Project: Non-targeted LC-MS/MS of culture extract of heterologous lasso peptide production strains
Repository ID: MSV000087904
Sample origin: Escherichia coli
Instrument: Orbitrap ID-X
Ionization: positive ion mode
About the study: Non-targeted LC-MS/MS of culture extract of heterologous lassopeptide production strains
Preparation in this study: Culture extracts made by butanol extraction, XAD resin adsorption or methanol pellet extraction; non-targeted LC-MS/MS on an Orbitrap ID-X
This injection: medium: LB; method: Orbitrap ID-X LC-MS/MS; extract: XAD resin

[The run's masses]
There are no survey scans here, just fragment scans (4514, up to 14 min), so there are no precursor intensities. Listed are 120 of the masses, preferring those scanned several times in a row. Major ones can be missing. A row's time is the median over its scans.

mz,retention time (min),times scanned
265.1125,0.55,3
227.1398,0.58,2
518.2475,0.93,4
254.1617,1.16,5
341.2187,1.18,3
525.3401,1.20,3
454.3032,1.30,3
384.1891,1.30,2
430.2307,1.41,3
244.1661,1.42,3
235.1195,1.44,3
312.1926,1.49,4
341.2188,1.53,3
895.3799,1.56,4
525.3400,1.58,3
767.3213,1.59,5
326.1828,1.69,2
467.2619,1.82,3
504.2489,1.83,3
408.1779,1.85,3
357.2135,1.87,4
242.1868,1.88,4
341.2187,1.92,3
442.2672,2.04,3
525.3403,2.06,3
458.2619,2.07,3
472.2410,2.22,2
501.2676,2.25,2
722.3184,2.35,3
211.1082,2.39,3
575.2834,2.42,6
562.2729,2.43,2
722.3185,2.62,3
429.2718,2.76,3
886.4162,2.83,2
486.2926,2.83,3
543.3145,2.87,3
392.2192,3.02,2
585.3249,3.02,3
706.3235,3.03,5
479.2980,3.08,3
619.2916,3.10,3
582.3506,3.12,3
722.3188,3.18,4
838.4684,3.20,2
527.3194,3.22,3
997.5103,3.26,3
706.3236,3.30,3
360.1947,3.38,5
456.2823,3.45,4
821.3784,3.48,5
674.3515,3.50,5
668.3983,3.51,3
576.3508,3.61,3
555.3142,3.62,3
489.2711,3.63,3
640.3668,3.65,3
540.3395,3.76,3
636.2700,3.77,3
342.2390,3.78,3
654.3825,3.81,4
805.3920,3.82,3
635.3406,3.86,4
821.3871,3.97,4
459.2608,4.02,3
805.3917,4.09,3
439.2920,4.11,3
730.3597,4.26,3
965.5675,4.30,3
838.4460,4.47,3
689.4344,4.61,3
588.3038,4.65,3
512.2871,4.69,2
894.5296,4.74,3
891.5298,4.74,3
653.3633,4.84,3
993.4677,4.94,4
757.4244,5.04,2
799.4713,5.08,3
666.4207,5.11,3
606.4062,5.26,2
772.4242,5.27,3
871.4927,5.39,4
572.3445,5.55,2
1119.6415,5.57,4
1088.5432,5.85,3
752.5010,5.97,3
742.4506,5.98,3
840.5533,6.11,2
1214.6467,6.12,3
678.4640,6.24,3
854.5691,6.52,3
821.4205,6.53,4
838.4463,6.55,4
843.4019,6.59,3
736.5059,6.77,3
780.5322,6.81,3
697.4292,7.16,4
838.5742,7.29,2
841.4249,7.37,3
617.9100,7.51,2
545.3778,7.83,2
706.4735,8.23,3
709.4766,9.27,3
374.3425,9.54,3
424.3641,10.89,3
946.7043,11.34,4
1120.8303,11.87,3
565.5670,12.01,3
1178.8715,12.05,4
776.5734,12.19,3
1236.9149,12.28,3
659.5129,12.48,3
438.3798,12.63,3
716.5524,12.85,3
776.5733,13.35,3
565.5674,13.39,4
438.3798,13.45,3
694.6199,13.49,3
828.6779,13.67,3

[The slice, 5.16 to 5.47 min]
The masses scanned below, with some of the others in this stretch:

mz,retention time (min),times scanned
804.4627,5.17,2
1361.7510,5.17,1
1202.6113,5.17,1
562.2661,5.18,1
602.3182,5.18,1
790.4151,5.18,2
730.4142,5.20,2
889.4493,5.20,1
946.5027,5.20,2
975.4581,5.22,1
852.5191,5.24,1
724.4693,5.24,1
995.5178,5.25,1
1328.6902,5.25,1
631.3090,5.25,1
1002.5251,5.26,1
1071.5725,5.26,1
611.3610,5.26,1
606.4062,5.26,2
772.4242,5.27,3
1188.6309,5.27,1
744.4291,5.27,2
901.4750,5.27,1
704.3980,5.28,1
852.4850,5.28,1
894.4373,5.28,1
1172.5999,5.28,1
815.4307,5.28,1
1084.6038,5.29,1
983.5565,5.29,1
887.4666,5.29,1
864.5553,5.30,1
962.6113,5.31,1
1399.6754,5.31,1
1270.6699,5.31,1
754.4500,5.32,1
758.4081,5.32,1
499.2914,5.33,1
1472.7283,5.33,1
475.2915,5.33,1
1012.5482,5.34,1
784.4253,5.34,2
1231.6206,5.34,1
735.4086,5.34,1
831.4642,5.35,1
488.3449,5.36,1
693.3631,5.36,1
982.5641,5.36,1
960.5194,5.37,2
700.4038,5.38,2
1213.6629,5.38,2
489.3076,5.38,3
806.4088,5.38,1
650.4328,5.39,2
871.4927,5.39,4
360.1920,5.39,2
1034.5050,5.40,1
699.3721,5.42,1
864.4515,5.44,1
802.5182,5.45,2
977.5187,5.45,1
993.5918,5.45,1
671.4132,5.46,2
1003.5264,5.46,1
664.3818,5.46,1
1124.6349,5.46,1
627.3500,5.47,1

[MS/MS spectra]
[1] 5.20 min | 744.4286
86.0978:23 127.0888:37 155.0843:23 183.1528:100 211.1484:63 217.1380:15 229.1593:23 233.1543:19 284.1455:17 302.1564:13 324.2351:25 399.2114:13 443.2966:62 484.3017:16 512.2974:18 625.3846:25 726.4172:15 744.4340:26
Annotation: Mass differences fit H2O to 726.4172. No formula scored well. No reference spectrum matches.

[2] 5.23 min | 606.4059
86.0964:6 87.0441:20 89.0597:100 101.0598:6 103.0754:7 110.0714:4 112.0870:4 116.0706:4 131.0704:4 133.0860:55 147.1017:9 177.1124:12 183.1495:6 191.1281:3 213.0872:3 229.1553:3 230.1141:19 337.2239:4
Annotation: C27H60NO13+; most likely C27H56O13 as [M+NH4]+. No structure assigned.
Peaks:
  177.1124 C8H17O4+
  147.1017 C7H15O3+
  133.0860 C6H13O3+
  131.0704 C6H11O3+
  103.0754 C5H11O2+
  101.0598 C5H9O2+
  89.0597 C4H9O2+
  87.0441 C4H7O2+

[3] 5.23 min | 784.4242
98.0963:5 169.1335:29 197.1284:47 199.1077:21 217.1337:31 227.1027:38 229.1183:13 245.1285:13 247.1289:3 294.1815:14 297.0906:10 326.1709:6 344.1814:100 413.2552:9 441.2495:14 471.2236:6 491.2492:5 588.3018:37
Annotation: C39H58N7O10+; most likely C39H57N7O10 as [M+H]+. No structure assigned.
Peaks:
  491.2492 C24H35N4O7+
  344.1814 C15H26N3O6+
  326.1709 C15H24N3O5+
  297.0906 C21H13O2+
  294.1815 C15H24N3O3+
  245.1285 C14H17N2O2+
  229.1183 C10H17N2O4+
  227.1027 C10H15N2O4+
  217.1337 C13H17N2O+
  199.1077 C9H15N2O3+
  197.1284 C10H17N2O2+
  169.1335 C9H17N2O+
  98.0963 C6H12N+
Ranked candidates for C39H57N7O10 [M+H]+:
  7% CC(C)C(NC(=O)C(CCC(=O)O)NC(=O)C1CCCN1C(=O)C(Cc1ccccc1)NC(=O)C1CCCN1C(=O)C(NC(=O)C1CCCN1)C(C)C)C(=O)O (in silico)
  4% CC(C)C(N)C(=O)N1CCCC1C(=O)N1CCCC1C(=O)NC(Cc1ccccc1)C(=O)N1CCCC1C(=O)NC(CCC(=O)O)C(=O)NC(C(=O)O)C(C)C (in silico)
  89% not listed

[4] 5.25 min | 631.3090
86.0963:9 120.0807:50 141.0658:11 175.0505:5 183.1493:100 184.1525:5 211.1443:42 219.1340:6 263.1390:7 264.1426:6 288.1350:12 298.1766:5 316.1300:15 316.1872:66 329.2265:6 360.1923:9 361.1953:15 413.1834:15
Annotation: C30H43N6O9+; most likely C30H42N6O9 as [M+H]+. No structure assigned.
Peaks:
  413.1834 C21H25N4O5+
  360.1923 C19H26N3O4+
  329.2265 C25H29+
  316.1872 C14H26N3O5+
  316.1300 C16H18N3O4+
  298.1766 C14H24N3O4+
  288.1350 C15H18N3O3+
  263.1390 C14H19N2O3+
  219.1340 C9H19N2O4+
  211.1443 C11H19N2O2+
  183.1493 C10H19N2O+
  175.0505 C9H7N2O2+
  141.0658 C6H9N2O2+
  120.0807 C8H10N+
  86.0963 C5H12N+

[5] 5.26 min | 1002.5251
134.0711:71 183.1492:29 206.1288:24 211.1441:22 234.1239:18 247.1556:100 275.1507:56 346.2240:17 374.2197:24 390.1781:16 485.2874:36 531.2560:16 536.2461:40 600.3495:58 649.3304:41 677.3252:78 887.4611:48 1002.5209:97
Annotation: Small ions: 134.0711 C7H8N3+. No formula scored well. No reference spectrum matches.

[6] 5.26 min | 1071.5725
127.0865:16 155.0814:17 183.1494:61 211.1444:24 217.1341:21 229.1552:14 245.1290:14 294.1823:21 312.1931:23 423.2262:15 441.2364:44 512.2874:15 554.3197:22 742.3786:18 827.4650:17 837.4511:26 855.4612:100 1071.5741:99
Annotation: Small ions: 127.0865 C6H11N2O+. No formula scored well. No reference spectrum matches.

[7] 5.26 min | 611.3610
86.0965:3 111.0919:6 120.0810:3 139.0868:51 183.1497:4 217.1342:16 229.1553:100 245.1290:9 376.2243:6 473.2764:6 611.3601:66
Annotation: Elutes with scan 2, and together they fit one molecule, C27H56O13, as [M+NH4]+ there and [M+Na]+ here. The ion is then C27H56NaO13+.

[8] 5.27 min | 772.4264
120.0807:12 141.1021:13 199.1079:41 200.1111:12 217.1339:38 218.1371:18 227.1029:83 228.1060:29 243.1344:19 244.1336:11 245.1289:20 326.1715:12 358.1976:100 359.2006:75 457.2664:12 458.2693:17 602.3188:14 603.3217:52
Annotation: C38H58N7O10+; most likely C38H57N7O10 as [M+H]+. No structure assigned. This scan alone may not settle the call.
Peaks:
  602.3188 C30H44N5O8+
  457.2664 C21H37N4O7+
  359.2006 C25H27O2+
  245.1289 C14H17N2O2+
  244.1336 C15H18NO2+
  227.1029 C10H15N2O4+
  217.1339 C13H17N2O+
  199.1079 C9H15N2O3+
  141.1021 C7H13N2O+
  120.0807 C8H10N+

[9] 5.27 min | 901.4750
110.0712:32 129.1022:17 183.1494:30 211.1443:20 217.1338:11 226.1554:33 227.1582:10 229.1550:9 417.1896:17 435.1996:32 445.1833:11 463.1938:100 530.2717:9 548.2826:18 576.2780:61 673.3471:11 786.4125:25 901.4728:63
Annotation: Tentative composition C40H66N10NaO12+. Another ion of the same compound would help confirm this.
Peaks:
  901.4728 precursor
  229.1550 C11H21N2O3+
  226.1554 C11H20N3O2+
  217.1338 C13H17N2O+
  211.1443 C11H19N2O2+
  183.1494 C10H19N2O+
  129.1022 C6H13N2O+
  110.0712 C5H8N3+

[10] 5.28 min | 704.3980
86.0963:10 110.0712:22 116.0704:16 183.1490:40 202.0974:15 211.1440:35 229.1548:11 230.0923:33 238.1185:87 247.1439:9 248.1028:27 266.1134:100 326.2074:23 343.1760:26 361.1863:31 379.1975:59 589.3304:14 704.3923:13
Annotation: Small ions: 116.0704 C5H10NO2+, 110.0712 C5H8N3+, 86.0963 C5H12N+. No formula scored well. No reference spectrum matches.

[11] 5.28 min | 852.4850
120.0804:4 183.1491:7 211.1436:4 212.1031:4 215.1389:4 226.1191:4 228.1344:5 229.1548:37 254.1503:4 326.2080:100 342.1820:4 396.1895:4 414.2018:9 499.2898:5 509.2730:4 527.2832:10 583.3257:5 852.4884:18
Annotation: Tentative composition C44H66N7O10+. Another ion of the same compound would help confirm this.
Peaks:
  852.4884 precursor
  414.2018 C22H28N3O5+
  229.1548 C11H21N2O3+
  228.1344 C10H18N3O3+
  226.1191 C10H16N3O3+
  183.1491 C10H19N2O+

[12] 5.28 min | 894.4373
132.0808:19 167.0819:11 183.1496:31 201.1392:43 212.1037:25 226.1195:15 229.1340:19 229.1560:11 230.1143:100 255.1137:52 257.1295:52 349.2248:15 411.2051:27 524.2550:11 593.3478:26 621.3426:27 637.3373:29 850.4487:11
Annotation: Tentative composition C46H61N7NaO10+. Another ion of the same compound would help confirm this.
Peaks:
  850.4487 C45H61N7NaO8+ (CO2 lost)
  229.1560 C14H22NaO+
  229.1340 C14H17N2O+
  212.1037 C9H14N3O3+
  201.1392 C13H17N2+
  183.1496 C10H19N2O+
  167.0819 C8H11N2O2+
  132.0808 C9H10N+

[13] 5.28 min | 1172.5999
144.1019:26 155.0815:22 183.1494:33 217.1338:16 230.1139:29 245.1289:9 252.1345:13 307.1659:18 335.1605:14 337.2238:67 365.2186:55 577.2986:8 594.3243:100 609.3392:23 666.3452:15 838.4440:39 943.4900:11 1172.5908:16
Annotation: Small ions: 155.0815 C7H11N2O2+, 144.1019 C7H14NO2+. No formula scored well. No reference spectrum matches.

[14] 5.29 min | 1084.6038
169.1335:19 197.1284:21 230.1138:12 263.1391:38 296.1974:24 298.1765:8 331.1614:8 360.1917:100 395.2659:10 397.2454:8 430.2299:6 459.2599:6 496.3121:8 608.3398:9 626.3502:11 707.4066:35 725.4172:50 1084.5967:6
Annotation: Tentatively CC(C)C(NC(=O)C(NC(=O)C1CCCN1C(=O)C(NC(=O)C(CCC(N)=O)NC(=O)C(N)C(C)O)C(C)O)C(C)C)C(=O)NC(C(=O)N1CCCC1C(=O)N1CCCC1C(=O)NC(Cc1ccccc1)C(=O)O)C(C)C or a related isomer (C52H81N11O14, [M+H]+).
Peaks:
  1084.5967 precursor
  360.1917 C19H26N3O4+
  296.1974 C15H26N3O3+
  263.1391 C14H19N2O3+
  230.1138 C9H16N3O4+
  197.1284 C10H17N2O2+
  169.1335 C9H17N2O+
Ranked candidates for C52H81N11O14 [M+H]+:
  35% CC(C)C(NC(=O)C(NC(=O)C1CCCN1C(=O)C(NC(=O)C(CCC(N)=O)NC(=O)C(N)C(C)O)C(C)O)C(C)C)C(=O)NC(C(=O)N1CCCC1C(=O)N1CCCC1C(=O)NC(Cc1ccccc1)C(=O)O)C(C)C
  65% not listed

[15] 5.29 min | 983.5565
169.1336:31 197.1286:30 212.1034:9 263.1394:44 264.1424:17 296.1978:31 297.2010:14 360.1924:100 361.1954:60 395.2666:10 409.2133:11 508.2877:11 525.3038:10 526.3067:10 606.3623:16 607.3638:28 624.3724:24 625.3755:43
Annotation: C48H75N10O12+; most likely C48H74N10O12 as [M+H]+. No structure assigned. This scan alone may not settle the call.
Peaks:
  296.1978 C15H26N3O3+
  263.1394 C14H19N2O3+
  212.1034 C9H14N3O3+
  197.1286 C10H17N2O2+
  169.1336 C9H17N2O+

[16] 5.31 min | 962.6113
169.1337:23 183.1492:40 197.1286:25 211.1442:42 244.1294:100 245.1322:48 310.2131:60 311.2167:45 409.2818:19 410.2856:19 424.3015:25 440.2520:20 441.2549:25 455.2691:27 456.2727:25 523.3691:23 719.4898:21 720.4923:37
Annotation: Small ions: 169.1337 C9H17N2O+. No formula scored well. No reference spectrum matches.

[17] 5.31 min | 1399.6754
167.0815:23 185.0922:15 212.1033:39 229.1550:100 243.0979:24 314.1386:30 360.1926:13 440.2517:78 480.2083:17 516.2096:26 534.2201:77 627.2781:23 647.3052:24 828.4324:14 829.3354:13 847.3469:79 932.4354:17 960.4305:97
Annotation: Small ions: 167.0815 C8H11N2O2+. No formula scored well. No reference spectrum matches.

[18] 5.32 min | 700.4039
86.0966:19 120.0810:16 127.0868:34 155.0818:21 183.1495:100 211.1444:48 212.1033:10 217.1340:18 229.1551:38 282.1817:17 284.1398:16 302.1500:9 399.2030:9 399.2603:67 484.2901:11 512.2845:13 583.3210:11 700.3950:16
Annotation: Tentative composition C35H54N7O8+.
Peaks:
  700.3950 precursor
  399.2603 C19H35N4O5+
  302.1500 C16H20N3O3+
  284.1398 C16H18N3O2+
  282.1817 C14H24N3O3+
  229.1551 C11H21N2O3+
  217.1340 C13H17N2O+
  212.1033 C9H14N3O3+
  211.1444 C11H19N2O2+
  183.1495 C10H19N2O+
  155.0818 C7H11N2O2+
  127.0868 C6H11N2O+
  120.0810 C8H10N+
  86.0966 C5H12N+

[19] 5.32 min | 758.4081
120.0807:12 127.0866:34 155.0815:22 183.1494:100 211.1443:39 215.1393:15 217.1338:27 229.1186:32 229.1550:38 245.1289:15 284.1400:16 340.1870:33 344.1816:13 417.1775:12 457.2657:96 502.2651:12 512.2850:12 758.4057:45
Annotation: C37H56N7O10+; most likely C37H55N7O10 as [M+H]+. No structure assigned. Likely class: Polypeptides.
Peaks:
  758.4057 precursor
  457.2657 C21H37N4O7+
  284.1400 C16H18N3O2+
  245.1289 C14H17N2O2+
  229.1550 C11H21N2O3+
  229.1186 C10H17N2O4+
  217.1338 C13H17N2O+
  215.1393 C10H19N2O3+
  211.1443 C11H19N2O2+
  183.1494 C10H19N2O+
  155.0815 C7H11N2O2+
  127.0866 C6H11N2O+
  120.0807 C8H10N+

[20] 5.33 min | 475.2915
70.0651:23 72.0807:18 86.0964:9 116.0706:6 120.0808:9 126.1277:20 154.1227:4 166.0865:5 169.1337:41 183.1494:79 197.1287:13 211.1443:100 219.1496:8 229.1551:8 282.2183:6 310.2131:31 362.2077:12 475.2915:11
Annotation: C25H39N4O5+; most likely C25H38N4O5 as [M+H]+. No structure assigned.
Peaks:
  475.2915 precursor
  362.2077 C19H28N3O4+
  310.2131 C16H28N3O3+
  282.2183 C15H28N3O2+
  229.1551 C11H21N2O3+
  219.1496 C13H19N2O+
  211.1443 C11H19N2O2+
  197.1287 C10H17N2O2+
  183.1494 C10H19N2O+
  169.1337 C9H17N2O+
  166.0865 C9H12NO2+
  154.1227 C9H16NO+
  126.1277 C8H16N+
  120.0808 C8H10N+
  116.0706 C5H10NO2+
  86.0964 C5H12N+
  72.0807 C4H10N+
  70.0651 C4H8N+
Ranked candidates for C25H38N4O5 [M+H]+:
  9% CC(C)CC(N)C(=O)N1CCCC1C(=O)NC(C(=O)NC(Cc1ccccc1)C(=O)O)C(C)C (in silico)
  8% CCC(C)C(N)C(=O)N1CCCC1C(=O)NC(C(=O)NC(Cc1ccccc1)C(=O)O)C(C)C (in silico)
  83% not listed

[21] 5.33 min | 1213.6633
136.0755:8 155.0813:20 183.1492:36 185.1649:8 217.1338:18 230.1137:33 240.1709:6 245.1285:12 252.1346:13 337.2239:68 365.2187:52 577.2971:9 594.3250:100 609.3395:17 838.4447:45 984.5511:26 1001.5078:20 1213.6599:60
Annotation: Ion formula C61H89N12O14+; adduct and structure open.
Peaks:
  1213.6599 precursor
  252.1346 C12H18N3O3+
  245.1285 C14H17N2O2+
  240.1709 C12H22N3O2+
  230.1137 C9H16N3O4+
  217.1338 C13H17N2O+
  185.1649 C10H21N2O+
  183.1492 C10H19N2O+
  155.0813 C7H11N2O2+
  136.0755 C8H10NO+

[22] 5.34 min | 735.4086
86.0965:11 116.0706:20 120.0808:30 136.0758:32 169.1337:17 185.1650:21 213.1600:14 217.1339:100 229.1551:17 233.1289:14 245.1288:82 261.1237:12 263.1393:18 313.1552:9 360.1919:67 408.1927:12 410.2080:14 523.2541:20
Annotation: C39H55N6O8+; most likely C39H54N6O8 as [M+H]+. No structure assigned.
Peaks:
  523.2541 C28H35N4O6+
  410.2080 C23H28N3O4+
  408.1927 C23H26N3O4+
  360.1919 C19H26N3O4+
  313.1552 C18H21N2O3+
  263.1393 C14H19N2O3+
  261.1237 C14H17N2O3+
  245.1288 C14H17N2O2+
  233.1289 C13H17N2O2+
  229.1551 C11H21N2O3+
  217.1339 C13H17N2O+
  213.1600 C11H21N2O2+
  185.1650 C10H21N2O+
  169.1337 C9H17N2O+
  136.0758 C8H10NO+
  120.0808 C8H10N+
  116.0706 C5H10NO2+
  86.0965 C5H12N+
Ranked candidates for C39H54N6O8 [M+H]+:
  51% CC(C)CC(N)C(=O)NC(C(=O)NC(Cc1ccc(O)cc1)C(=O)N1CCCC1C(=O)NC(Cc1ccccc1)C(=O)N1CCCC1C(=O)O)C(C)C
  49% not listed

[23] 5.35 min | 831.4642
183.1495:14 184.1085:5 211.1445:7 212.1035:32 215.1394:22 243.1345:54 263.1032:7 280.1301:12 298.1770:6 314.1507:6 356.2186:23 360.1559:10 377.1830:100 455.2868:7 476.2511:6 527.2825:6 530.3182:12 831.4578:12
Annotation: C40H63N8O11+; most likely C40H62N8O11 as [M+H]+. No structure assigned.
Peaks:
  831.4578 precursor
  530.3182 C24H44N5O8+
  527.2825 C23H39N6O8+
  314.1507 C17H20N3O3+
  215.1394 C10H19N2O3+
  212.1035 C9H14N3O3+
  211.1445 C11H19N2O2+
  184.1085 C8H14N3O2+
  183.1495 C10H19N2O+

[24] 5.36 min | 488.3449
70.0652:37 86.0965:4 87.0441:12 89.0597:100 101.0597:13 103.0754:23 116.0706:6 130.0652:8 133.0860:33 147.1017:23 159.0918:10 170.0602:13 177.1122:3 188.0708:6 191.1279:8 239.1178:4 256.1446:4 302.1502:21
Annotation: Ion formula C22H50NO10+; adduct and structure open. Likely class: Organooxygen compounds.
Peaks:
  191.1279 C9H19O4+
  188.0708 C11H10NO2+
  170.0602 C11H8NO+
  147.1017 C7H15O3+
  133.0860 C6H13O3+
  103.0754 C5H11O2+
  101.0597 C5H9O2+
  89.0597 C4H9O2+
  87.0441 C4H7O2+

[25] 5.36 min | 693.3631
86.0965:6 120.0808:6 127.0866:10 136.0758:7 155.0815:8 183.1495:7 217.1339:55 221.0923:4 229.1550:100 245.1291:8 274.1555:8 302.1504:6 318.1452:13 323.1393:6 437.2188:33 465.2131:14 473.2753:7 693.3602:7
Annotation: Small ions: 155.0815 C7H11N2O2+, 136.0758 C8H10NO+, 127.0866 C6H11N2O+, 120.0808 C8H10N+, 86.0965 C5H12N+. No formula scored well. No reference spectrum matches.

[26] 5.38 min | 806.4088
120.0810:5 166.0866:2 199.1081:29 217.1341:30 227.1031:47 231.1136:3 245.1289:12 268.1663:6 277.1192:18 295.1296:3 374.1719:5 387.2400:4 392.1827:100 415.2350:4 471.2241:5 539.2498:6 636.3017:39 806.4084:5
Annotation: Elutes with scan 3, and together they fit one molecule, C39H57N7O10, as [M+H]+ there and [M+Na]+ here. Going by this scan only: C41H56N7O10+; most likely C41H55N7O10 as [M+H]+. No structure assigned.
Peaks:
  806.4084 precursor
  539.2498 C28H35N4O7+
  415.2350 C22H31N4O4+
  387.2400 C21H31N4O3+
  268.1663 C13H22N3O3+
  245.1289 C14H17N2O2+
  217.1341 C13H17N2O+
  199.1081 C9H15N2O3+
  120.0810 C8H10N+

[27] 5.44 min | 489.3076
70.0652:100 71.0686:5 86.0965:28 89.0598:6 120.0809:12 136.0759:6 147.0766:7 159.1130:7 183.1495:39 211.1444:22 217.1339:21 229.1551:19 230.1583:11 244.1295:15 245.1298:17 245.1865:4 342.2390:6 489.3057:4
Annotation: C26H41N4O5+; most likely C26H40N4O5 as [M+H]+. No structure assigned.
Peaks:
  489.3057 precursor
  342.2390 C17H32N3O4+
  245.1298 C14H17N2O2+
  244.1295 C10H18N3O4+
  229.1551 C11H21N2O3+
  217.1339 C13H17N2O+
  211.1444 C11H19N2O2+
  183.1495 C10H19N2O+
  159.1130 C7H15N2O2+
  147.0766 C5H11N2O3+
  136.0759 C8H10NO+
  120.0809 C8H10N+
  86.0965 C5H12N+
  70.0652 C4H8N+
Ranked candidates for C26H40N4O5 [M+H]+:
  8% CCC(C)C(NC(=O)C(NC(=O)C1CCCN1C(=O)C(N)Cc1ccccc1)C(C)CC)C(=O)O (in silico)
  4% CCC(C)C(NC(=O)C1CCCN1C(=O)C(N)Cc1ccccc1)C(=O)NC(CC(C)C)C(=O)O (in silico)
  3% CCC(C)C(NC(=O)C(CC(C)C)NC(=O)C1CCCN1C(=O)C(N)Cc1ccccc1)C(=O)O (in silico)
  85% not listed

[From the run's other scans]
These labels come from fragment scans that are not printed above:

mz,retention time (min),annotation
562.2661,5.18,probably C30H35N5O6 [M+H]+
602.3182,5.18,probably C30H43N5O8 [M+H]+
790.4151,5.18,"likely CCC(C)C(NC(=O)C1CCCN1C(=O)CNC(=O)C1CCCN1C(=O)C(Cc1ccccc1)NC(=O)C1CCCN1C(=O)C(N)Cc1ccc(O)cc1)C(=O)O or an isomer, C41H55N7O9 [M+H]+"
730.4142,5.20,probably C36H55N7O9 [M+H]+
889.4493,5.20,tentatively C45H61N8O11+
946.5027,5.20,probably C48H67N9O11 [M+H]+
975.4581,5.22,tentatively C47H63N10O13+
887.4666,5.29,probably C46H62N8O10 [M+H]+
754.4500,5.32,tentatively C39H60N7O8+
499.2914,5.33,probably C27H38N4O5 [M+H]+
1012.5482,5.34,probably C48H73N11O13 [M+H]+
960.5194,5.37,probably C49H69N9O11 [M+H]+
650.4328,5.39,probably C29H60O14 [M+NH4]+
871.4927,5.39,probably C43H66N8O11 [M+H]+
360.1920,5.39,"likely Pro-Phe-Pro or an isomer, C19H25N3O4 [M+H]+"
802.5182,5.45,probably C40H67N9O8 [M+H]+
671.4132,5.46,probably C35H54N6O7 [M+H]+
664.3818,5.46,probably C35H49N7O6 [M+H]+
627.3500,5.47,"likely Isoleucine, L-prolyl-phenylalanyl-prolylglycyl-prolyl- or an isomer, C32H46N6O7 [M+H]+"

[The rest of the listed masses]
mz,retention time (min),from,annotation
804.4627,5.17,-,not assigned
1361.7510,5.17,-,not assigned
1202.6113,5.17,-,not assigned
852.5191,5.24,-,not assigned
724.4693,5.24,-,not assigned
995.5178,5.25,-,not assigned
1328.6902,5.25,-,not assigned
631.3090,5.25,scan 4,probably C30H42N6O9 [M+H]+
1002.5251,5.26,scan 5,not assigned
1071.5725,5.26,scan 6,not assigned
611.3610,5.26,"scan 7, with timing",probably [M+Na]+ of the molecule that gives 606.4062 (C27H56O13)
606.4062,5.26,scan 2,probably C27H56O13 [M+NH4]+
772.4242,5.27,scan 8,probably C38H57N7O10 [M+H]+
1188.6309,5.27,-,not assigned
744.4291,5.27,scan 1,not assigned
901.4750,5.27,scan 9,tentatively C40H66N10NaO12+
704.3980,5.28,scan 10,not assigned
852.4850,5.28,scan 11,tentatively C44H66N7O10+
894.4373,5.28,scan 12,tentatively C46H61N7NaO10+
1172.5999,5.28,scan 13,not assigned
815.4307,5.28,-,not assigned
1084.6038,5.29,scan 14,"tentatively CC(C)C(NC(=O)C(NC(=O)C1CCCN1C(=O)C(NC(=O)C(CCC(N)=O)NC(=O)C(N)C(C)O)C(C)O)C(C)C)C(=O)NC(C(=O)N1CCCC1C(=O)N1CCCC1C(=O)NC(Cc1ccccc1)C(=O)O)C(C)C or an isomer, C52H81N11O14 [M+H]+"
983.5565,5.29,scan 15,probably C48H74N10O12 [M+H]+
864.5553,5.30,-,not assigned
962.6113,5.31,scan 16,not assigned
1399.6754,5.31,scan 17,not assigned
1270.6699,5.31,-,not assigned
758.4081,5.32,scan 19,probably C37H55N7O10 [M+H]+
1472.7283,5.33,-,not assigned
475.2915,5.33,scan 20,probably C25H38N4O5 [M+H]+
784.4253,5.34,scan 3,probably C39H57N7O10 [M+H]+
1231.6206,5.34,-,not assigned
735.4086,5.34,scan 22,probably C39H54N6O8 [M+H]+
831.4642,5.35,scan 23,probably C40H62N8O11 [M+H]+
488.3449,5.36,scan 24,C22H50NO10+
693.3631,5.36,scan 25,not assigned
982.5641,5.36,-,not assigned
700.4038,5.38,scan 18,tentatively C35H54N7O8+
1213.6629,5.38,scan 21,C61H89N12O14+
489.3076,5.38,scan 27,probably C26H40N4O5 [M+H]+
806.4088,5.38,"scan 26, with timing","probably C41H55N7O10 [M+H]+, though it may just be [M+Na]+ of the molecule that gives 784.4253 (C39H57N7O10)"
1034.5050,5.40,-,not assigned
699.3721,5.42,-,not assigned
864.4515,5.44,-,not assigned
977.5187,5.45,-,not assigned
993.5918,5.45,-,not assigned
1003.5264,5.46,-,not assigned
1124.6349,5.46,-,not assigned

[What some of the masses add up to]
- At 5.26 min, 2 masses probably come from one molecule, C27H56O13: 606.4062 [M+NH4]+ and 611.3610 [M+Na]+.